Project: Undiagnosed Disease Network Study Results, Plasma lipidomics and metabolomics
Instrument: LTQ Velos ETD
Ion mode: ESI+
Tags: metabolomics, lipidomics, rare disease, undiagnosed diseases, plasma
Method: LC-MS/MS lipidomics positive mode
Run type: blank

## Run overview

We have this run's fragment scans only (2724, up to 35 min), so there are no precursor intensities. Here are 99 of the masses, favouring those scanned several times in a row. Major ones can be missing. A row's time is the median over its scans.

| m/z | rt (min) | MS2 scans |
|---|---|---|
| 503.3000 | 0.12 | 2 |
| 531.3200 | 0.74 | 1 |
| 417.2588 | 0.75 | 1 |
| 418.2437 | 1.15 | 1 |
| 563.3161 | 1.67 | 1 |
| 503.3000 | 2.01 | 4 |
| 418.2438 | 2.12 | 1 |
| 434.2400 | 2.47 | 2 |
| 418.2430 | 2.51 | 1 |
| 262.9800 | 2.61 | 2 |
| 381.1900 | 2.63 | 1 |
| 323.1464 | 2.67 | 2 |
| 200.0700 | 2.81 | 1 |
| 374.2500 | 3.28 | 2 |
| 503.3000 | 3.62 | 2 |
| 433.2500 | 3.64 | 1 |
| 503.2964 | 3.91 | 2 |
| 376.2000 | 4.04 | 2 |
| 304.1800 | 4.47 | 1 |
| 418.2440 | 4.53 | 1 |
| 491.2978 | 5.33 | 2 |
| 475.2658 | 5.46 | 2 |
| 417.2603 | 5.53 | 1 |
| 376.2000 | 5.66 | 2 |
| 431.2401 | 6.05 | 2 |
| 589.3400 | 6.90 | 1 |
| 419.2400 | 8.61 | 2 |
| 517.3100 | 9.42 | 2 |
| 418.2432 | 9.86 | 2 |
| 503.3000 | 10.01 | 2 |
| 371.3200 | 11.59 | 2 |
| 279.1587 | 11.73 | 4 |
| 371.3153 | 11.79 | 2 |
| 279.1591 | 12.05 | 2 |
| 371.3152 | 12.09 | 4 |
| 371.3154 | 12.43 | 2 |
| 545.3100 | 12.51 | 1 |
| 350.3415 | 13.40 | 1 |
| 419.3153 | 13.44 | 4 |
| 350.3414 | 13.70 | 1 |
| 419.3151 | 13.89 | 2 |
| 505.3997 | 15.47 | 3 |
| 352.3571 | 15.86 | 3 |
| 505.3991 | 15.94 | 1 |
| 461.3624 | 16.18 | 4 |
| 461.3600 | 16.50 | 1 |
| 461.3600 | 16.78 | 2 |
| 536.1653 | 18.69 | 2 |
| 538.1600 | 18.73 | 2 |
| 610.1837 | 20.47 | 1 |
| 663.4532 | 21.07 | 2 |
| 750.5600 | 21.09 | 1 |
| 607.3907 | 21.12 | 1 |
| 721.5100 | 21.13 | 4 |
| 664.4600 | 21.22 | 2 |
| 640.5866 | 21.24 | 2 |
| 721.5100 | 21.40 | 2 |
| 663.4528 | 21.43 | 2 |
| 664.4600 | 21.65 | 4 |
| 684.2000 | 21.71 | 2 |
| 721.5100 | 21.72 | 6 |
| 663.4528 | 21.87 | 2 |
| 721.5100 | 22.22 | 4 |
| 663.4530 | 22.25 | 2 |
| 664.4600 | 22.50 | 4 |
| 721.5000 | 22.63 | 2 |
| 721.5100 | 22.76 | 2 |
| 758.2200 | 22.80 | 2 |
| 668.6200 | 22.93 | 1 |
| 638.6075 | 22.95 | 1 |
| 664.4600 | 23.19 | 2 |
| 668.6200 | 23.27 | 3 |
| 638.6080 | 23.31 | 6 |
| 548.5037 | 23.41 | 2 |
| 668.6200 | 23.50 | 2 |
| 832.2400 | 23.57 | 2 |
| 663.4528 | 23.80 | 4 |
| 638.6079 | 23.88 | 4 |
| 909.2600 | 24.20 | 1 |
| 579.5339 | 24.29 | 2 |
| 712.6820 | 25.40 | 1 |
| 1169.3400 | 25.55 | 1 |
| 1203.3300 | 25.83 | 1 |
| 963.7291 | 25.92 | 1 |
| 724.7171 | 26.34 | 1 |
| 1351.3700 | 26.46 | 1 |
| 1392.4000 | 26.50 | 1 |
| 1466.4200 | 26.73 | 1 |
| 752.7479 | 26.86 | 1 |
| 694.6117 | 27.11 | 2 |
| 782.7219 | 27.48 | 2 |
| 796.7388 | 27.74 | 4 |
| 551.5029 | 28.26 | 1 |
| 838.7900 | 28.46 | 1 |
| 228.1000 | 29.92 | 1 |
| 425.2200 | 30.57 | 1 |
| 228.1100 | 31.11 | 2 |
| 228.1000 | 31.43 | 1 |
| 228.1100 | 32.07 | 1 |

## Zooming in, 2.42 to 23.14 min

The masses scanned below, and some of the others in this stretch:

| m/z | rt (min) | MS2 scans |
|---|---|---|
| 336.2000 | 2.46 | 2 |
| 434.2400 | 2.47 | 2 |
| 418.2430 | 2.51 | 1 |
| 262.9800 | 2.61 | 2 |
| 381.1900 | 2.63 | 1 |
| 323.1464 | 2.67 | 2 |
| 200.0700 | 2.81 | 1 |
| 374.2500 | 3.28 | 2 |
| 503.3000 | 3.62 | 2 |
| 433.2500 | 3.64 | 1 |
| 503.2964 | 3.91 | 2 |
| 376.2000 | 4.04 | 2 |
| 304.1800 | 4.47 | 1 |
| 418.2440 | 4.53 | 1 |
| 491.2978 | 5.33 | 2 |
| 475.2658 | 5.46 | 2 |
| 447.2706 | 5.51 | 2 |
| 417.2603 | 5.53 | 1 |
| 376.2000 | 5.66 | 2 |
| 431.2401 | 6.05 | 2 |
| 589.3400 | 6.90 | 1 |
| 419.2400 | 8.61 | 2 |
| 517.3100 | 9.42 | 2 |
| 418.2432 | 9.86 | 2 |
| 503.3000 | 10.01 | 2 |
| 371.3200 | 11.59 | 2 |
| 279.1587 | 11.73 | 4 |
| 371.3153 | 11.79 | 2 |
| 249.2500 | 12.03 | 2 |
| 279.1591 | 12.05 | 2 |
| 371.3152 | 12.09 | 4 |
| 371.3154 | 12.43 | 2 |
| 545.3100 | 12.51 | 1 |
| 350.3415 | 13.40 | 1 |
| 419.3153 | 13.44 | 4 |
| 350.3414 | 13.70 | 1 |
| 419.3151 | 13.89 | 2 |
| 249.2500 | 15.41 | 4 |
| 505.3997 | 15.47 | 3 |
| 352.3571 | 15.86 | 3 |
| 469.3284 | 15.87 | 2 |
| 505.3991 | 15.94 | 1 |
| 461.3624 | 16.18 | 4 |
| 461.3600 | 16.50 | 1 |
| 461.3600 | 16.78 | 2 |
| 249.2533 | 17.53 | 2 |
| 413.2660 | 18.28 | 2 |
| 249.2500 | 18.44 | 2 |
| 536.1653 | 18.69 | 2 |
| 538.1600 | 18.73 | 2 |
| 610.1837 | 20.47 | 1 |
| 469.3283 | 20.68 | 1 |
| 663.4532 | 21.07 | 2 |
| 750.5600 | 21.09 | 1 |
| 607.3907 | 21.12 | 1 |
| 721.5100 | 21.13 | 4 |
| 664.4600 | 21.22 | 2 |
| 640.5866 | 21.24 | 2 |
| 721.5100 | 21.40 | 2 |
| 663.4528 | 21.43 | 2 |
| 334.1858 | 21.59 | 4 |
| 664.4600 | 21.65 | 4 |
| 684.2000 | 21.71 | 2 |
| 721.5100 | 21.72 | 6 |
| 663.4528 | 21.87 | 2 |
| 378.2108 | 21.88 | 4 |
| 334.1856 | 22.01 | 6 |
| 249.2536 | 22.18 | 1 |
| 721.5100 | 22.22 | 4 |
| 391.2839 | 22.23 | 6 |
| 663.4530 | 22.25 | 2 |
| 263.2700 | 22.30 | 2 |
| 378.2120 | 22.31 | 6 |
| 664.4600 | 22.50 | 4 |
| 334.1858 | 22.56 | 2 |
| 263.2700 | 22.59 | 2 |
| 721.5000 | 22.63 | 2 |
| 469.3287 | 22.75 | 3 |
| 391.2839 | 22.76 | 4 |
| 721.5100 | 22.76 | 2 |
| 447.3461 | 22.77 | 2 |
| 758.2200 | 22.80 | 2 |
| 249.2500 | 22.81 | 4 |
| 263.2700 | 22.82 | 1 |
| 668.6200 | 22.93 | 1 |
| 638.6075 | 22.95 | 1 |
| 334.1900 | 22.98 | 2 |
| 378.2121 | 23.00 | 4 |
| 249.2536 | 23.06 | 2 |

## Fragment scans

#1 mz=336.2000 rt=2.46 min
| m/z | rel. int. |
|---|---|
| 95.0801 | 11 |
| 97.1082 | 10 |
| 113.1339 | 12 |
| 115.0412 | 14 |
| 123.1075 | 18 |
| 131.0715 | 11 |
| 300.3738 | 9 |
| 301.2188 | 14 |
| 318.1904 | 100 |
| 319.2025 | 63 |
Precursor loses H2O to 318.1904.

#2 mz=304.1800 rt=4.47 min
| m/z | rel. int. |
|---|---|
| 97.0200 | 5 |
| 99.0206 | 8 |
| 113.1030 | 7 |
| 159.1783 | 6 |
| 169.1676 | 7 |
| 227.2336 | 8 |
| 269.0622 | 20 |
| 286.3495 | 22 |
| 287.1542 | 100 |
Ranked ion formulas (unconfirmed): C20H22N3+, score 0.35. Precursor loses NH3 to 287.1542.

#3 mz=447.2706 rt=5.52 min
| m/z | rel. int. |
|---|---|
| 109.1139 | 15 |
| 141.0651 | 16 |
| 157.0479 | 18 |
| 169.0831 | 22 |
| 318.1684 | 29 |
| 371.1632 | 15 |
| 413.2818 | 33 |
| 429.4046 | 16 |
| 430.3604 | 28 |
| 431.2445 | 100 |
Not annotated.

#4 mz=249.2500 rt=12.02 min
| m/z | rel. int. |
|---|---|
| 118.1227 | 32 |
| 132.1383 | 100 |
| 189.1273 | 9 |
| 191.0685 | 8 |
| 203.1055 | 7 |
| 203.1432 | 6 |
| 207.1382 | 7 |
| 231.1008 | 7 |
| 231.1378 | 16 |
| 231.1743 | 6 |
No annotation.

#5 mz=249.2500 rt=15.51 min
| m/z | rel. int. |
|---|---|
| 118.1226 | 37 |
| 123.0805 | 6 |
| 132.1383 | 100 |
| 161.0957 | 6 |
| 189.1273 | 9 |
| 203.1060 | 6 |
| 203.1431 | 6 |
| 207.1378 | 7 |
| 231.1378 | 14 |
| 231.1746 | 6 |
No confident match or formula.

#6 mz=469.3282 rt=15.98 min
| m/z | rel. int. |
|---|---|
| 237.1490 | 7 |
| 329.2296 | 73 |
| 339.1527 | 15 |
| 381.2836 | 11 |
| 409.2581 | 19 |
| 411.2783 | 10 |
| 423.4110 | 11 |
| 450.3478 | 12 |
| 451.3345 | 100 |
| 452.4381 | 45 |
Best ion formula, uncertain: C28H46NaO4+. Another ion of the same compound would help confirm this.

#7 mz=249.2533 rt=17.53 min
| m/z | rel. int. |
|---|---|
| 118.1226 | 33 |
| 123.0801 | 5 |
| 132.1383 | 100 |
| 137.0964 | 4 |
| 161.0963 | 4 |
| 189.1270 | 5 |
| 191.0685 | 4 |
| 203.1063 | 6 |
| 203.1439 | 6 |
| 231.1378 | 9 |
Small ions: 132.1383 C7H18NO+, 118.1226 C6H16NO+.

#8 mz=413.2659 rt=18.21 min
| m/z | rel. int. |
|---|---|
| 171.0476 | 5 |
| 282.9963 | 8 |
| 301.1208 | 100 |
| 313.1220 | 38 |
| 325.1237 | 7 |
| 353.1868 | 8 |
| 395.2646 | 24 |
Best ion formula, uncertain: C24H38NaO4+. A better scan would help confirm this. Some main peaks are unassigned, so the spectrum may be mixed.

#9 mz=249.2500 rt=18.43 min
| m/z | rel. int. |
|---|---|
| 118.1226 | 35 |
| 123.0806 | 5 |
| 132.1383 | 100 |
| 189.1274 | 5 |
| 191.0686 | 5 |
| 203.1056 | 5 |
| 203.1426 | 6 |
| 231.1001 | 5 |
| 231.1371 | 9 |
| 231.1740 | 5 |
Unassigned.

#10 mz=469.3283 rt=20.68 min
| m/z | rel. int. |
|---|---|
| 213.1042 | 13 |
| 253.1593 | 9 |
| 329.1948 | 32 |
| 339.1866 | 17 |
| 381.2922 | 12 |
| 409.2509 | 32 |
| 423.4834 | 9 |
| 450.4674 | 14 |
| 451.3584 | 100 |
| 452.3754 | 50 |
Best ion formula, uncertain: C28H46NaO4+. Another ion of the same compound would help confirm this.

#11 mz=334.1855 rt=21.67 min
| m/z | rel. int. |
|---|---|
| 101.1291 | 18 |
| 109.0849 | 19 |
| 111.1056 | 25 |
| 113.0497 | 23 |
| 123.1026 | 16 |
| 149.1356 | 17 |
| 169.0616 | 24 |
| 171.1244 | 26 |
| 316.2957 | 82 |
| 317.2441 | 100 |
Best ion formula, uncertain: C15H28NO7+. A better scan would help confirm this. Some main peaks are unassigned, so the spectrum may be mixed.

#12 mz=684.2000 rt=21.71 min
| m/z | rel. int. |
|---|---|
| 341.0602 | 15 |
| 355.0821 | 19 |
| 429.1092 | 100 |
Likely siloxane background ion. A better scan would help confirm this. Estimated probability 0.93.

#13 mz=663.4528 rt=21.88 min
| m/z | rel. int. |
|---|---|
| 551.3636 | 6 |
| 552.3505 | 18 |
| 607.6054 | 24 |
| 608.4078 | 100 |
Composition C42H64O4P+; not identified further. A better scan would help confirm this. Some main peaks are unassigned, so the spectrum may be mixed.

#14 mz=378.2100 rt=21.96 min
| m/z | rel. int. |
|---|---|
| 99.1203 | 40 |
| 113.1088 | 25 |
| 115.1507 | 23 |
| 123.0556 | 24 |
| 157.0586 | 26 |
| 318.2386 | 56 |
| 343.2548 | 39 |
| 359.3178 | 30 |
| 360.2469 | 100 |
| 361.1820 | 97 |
Small ions: 123.0556 C6H7N2O+.

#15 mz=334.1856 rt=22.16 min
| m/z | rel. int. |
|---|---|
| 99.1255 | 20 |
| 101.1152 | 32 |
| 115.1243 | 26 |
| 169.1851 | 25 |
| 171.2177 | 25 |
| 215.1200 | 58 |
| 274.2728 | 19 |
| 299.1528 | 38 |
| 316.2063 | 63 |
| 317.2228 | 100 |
Best ion formula, uncertain: C15H28NO7+. A better scan would help confirm this. Some main peaks are unassigned, so the spectrum may be mixed.

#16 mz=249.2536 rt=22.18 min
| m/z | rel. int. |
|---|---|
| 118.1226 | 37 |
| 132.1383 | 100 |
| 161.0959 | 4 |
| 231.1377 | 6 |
Small ions: 132.1383 C7H18NO+, 118.1226 C6H16NO+.

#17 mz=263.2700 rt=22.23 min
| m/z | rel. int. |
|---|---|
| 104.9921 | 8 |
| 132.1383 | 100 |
Best ion formula, uncertain: C14H35N2O2+. Estimated probability 0.74.
Peak assignments: 132.1383 C7H18NO+

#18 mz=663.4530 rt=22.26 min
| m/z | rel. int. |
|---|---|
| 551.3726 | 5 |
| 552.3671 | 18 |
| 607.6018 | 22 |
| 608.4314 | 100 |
Composition C42H64O4P+; not identified further. A better scan would help confirm this.

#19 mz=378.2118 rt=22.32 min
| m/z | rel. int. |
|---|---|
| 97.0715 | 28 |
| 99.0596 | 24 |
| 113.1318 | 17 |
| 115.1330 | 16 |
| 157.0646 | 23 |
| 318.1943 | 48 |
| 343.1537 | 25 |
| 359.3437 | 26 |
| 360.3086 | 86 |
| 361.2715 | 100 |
Best ion formula, uncertain: C17H32NO8+. A better scan would help confirm this. Some main peaks are unassigned, so the spectrum may be mixed.

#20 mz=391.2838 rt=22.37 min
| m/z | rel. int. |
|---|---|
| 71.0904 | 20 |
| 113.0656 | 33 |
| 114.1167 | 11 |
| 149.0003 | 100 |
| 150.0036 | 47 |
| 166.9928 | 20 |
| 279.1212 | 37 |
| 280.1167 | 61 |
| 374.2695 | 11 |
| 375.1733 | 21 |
Best ion formula, uncertain: C24H39O4+. A better scan would help confirm this. Some main peaks are unassigned, so the spectrum may be mixed.

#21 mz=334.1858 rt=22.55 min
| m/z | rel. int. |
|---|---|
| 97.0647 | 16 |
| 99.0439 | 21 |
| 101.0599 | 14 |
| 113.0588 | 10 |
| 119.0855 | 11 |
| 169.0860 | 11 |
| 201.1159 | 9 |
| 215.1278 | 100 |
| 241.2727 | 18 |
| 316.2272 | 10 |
Best ion formula, uncertain: C15H28NO7+. This spectrum alone may not be enough to confirm it. Estimated probability 0.81.
Peak assignments: 97.0647 C6H9O+; 99.0439 C5H7O2+; 101.0599 C5H9O2+; 113.0588 C6H9O2+; 119.0855 C9H11+; 169.0860 C9H13O3+; 215.1278 C11H19O4+

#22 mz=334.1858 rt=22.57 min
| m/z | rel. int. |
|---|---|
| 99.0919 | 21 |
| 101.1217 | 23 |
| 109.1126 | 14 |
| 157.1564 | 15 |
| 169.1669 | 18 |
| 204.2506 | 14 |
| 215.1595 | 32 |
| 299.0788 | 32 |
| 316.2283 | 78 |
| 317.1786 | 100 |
Small ions: 99.0919 C5H11N2+.

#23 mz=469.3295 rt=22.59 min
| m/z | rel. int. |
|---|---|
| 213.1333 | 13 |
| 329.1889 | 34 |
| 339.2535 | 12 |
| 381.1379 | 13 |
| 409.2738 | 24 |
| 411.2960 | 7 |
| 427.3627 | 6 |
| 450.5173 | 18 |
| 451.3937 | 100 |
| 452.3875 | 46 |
Best ion formula, uncertain: C28H46NaO4+. Another ion of the same compound would help confirm this.

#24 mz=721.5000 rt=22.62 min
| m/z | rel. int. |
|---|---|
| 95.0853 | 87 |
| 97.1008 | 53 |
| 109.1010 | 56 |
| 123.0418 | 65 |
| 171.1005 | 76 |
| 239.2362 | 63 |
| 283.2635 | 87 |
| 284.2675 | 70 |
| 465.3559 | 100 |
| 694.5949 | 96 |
Small ions: 109.1010 C8H13+, 97.1008 C7H13+, 95.0853 C7H11+.

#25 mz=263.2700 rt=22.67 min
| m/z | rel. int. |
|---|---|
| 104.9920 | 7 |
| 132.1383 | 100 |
Best ion formula, uncertain: C14H35N2O2+. Estimated probability 0.74.
Peak assignments: 132.1383 C7H18NO+

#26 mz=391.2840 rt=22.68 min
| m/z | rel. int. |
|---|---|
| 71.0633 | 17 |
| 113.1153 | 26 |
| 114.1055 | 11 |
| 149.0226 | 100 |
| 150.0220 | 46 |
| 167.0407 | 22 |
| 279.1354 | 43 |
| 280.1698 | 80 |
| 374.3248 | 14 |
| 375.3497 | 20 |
C24H39O4+; most likely C24H38O4 as [M+H]+. No structure assigned. Some main peaks are unassigned, so the spectrum may be mixed.

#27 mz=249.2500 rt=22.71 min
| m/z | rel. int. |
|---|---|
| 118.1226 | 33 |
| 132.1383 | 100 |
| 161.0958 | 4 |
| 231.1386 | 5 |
No confident match or formula.

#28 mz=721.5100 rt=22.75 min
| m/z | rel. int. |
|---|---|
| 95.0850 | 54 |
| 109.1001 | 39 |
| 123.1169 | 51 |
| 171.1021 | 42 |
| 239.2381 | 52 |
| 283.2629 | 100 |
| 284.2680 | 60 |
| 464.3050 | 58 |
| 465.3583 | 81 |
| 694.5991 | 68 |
Small ions: 171.1021 C9H15O3+, 123.1169 C9H15+.

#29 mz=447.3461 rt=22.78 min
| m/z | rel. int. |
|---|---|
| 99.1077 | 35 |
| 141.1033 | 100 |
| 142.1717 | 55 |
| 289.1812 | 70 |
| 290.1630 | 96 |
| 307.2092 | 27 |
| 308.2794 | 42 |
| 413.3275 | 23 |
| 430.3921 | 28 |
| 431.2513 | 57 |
Best ion formula, uncertain: C28H47O4+. Some main peaks are unassigned, so the spectrum may be mixed.

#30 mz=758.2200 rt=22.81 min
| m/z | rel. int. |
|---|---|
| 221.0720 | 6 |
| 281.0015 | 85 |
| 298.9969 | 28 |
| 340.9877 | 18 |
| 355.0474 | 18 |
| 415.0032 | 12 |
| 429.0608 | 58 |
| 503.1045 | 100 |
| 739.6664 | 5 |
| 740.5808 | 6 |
Likely siloxane background ion. A better scan would help confirm this. Estimated probability 0.93.

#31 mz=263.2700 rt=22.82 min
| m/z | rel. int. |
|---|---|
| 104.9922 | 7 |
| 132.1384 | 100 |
Best ion formula, uncertain: C14H35N2O2+. Estimated probability 0.74.
Peak assignments: 132.1384 C7H18NO+

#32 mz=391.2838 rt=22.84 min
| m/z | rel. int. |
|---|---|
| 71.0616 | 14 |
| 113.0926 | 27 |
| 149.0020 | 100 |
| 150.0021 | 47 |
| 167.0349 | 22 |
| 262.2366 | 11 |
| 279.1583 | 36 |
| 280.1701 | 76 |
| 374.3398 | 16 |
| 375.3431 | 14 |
C24H39O4+; most likely C24H38O4 as [M+H]+. No structure assigned. Some main peaks are unassigned, so the spectrum may be mixed.

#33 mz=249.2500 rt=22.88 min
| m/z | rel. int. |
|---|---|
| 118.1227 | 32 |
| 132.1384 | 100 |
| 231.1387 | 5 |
Unassigned.

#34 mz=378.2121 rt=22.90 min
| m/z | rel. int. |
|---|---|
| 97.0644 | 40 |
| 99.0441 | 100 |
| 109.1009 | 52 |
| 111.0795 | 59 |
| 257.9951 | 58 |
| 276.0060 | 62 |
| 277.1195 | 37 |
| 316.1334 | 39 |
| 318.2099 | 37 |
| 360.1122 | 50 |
Best ion formula, uncertain: C17H32NO8+. A better scan would help confirm this.

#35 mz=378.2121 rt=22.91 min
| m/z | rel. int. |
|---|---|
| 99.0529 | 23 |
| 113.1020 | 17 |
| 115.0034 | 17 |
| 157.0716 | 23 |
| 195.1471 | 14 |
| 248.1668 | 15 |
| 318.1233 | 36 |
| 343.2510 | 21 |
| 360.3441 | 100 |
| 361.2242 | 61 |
Best ion formula, uncertain: C17H32NO8+. A better scan would help confirm this. Some main peaks are unassigned, so the spectrum may be mixed.

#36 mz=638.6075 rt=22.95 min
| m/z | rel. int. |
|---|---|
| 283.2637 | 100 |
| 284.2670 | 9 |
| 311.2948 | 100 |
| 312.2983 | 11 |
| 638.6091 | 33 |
Best ion formula, uncertain: C40H80NO4+. Estimated probability 0.85.
Peak assignments: 283.2637 C18H35O2+; 311.2948 C20H39O2+; 638.6091 C40H80NO4+ (precursor)

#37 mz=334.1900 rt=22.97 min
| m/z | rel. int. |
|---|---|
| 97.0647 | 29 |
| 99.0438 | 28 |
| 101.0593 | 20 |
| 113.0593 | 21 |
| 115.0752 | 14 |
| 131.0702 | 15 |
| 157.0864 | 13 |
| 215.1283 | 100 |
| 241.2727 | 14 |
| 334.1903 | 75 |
Small ions: 131.0702 C6H11O3+, 115.0752 C6H11O2+, 113.0593 C6H9O2+, 101.0593 C5H9O2+, 99.0438 C5H7O2+, 97.0647 C6H9O+.

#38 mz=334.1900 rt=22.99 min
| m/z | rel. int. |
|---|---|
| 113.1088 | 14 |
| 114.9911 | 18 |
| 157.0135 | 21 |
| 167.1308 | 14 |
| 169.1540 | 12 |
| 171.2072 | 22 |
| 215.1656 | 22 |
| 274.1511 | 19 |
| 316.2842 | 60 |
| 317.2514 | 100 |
Unknown.

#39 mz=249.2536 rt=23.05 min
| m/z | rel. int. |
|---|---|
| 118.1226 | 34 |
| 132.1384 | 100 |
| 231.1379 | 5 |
Small ions: 132.1384 C7H18NO+, 118.1226 C6H16NO+.

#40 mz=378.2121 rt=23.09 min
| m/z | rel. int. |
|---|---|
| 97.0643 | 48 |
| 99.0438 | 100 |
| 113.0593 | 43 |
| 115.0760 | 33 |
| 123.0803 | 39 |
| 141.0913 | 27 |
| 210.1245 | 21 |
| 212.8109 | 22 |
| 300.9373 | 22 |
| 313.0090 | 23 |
Best ion formula, uncertain: C17H32NO8+. A better scan would help confirm this. Estimated probability 0.79.
Peak assignments: 97.0643 C6H9O+; 99.0438 C5H7O2+; 113.0593 C6H9O2+; 115.0760 C6H11O2+; 123.0803 C8H11O+; 141.0913 C8H13O2+; 210.1245 C12H18O3+•

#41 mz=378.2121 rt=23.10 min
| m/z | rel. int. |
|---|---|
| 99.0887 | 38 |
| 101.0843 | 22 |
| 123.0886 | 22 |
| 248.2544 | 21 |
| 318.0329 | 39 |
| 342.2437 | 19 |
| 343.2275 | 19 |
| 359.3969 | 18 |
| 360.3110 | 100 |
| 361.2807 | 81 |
Best ion formula, uncertain: C17H32NO8+. A better scan would help confirm this. Some main peaks are unassigned, so the spectrum may be mixed.

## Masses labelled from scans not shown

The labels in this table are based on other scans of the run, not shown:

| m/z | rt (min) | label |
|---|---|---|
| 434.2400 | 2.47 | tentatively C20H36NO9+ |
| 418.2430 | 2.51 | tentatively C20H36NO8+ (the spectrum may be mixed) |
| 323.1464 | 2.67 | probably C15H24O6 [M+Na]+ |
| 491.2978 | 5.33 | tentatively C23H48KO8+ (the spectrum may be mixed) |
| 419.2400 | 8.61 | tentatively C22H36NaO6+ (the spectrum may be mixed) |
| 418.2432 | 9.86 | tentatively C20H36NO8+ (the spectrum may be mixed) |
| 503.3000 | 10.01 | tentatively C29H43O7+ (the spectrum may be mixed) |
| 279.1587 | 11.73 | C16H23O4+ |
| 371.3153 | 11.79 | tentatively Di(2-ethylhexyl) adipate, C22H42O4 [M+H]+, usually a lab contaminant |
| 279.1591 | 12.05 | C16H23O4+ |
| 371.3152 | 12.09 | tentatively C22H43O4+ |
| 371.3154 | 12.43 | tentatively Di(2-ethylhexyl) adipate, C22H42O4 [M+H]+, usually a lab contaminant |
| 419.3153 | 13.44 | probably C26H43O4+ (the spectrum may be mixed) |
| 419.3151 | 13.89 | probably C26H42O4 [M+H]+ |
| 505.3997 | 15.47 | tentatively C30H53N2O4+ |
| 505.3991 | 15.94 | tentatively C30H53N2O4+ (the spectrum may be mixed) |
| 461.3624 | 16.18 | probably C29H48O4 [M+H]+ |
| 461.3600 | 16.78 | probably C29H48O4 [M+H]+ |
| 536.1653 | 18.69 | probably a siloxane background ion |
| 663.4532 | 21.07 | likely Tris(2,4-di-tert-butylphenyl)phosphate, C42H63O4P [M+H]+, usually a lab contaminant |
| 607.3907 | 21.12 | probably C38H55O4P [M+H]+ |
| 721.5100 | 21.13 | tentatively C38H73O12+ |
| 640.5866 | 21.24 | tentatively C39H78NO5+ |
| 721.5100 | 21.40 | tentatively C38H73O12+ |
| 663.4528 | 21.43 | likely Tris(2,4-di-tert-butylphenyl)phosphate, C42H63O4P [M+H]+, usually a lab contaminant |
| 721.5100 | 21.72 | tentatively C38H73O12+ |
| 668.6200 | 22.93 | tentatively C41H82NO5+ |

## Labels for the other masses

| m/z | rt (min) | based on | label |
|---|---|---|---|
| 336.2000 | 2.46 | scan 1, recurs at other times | unlabelled (perhaps background, or a peak's tail) |
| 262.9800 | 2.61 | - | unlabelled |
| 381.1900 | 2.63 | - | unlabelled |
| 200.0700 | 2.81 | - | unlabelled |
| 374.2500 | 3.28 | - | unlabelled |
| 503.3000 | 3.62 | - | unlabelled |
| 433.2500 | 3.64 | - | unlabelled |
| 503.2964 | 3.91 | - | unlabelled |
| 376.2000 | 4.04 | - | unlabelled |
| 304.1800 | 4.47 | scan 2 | unlabelled |
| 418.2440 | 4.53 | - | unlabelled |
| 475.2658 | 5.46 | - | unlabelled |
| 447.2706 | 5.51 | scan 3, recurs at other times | unlabelled (perhaps background, or a peak's tail) |
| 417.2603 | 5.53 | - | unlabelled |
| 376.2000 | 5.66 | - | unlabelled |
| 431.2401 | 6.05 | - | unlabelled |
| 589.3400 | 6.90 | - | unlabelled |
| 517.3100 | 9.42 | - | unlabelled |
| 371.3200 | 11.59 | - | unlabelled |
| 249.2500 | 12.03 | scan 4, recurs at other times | unlabelled (perhaps background, or a peak's tail) |
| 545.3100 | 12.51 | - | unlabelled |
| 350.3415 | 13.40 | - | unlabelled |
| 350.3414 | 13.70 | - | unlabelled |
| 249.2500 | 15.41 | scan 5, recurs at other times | unlabelled (perhaps background, or a peak's tail) |
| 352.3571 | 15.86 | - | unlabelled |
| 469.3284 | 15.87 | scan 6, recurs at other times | tentatively C28H46NaO4+ (perhaps background, or a peak's tail) |
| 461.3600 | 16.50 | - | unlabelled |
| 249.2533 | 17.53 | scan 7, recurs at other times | unlabelled (perhaps background, or a peak's tail) |
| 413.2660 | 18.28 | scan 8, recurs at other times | tentatively C24H38NaO4+ (the spectrum may be mixed) (perhaps background, or a peak's tail) |
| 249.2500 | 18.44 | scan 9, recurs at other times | unlabelled (perhaps background, or a peak's tail) |
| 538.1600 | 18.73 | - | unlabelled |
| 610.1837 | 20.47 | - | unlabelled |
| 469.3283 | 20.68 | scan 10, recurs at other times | tentatively C28H46NaO4+ (perhaps background, or a peak's tail) |
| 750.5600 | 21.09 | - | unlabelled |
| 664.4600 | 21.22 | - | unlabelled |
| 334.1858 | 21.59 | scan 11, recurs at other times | tentatively C15H28NO7+ (the spectrum may be mixed) (perhaps background, or a peak's tail) |
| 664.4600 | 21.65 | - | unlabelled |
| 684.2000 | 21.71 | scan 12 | probably a siloxane background ion |
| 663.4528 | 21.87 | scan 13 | probably C42H64O4P+ (the spectrum may be mixed) |
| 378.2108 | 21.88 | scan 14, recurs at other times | unlabelled (perhaps background, or a peak's tail) |
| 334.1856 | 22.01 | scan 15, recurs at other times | tentatively C15H28NO7+ (the spectrum may be mixed) (perhaps background, or a peak's tail) |
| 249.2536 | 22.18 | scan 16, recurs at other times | unlabelled (perhaps background, or a peak's tail) |
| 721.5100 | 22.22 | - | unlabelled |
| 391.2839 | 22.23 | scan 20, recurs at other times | tentatively C24H39O4+ (the spectrum may be mixed) (perhaps background, or a peak's tail) |
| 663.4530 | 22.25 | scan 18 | probably C42H64O4P+ |
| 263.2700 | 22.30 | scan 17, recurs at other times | tentatively C14H35N2O2+ (perhaps background, or a peak's tail) |
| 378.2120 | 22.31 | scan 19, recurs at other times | tentatively C17H32NO8+ (the spectrum may be mixed) (perhaps background, or a peak's tail) |
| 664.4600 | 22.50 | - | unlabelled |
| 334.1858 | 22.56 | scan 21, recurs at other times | tentatively C15H28NO7+ (perhaps background, or a peak's tail) |
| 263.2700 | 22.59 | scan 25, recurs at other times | tentatively C14H35N2O2+ (perhaps background, or a peak's tail) |
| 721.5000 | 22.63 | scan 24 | unlabelled |
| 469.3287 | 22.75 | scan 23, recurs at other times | tentatively C28H46NaO4+ (perhaps background, or a peak's tail) |
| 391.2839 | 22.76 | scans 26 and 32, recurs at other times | probably C24H38O4 [M+H]+ (the spectrum may be mixed) (perhaps background, or a peak's tail) |
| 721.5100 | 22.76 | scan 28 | unlabelled |
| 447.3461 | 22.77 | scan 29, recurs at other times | tentatively C28H47O4+ (the spectrum may be mixed) (perhaps background, or a peak's tail) |
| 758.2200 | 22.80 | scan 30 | probably a siloxane background ion |
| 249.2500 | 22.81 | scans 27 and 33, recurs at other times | unlabelled (perhaps background, or a peak's tail) |
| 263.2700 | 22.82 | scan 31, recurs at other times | tentatively C14H35N2O2+ (perhaps background, or a peak's tail) |
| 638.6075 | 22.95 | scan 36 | tentatively C40H80NO4+ |
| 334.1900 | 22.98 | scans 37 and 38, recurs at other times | unlabelled (perhaps background, or a peak's tail) |
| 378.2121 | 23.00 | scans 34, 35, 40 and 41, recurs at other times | tentatively C17H32NO8+ (perhaps background, or a peak's tail) |
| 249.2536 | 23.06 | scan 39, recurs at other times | unlabelled (perhaps background, or a peak's tail) |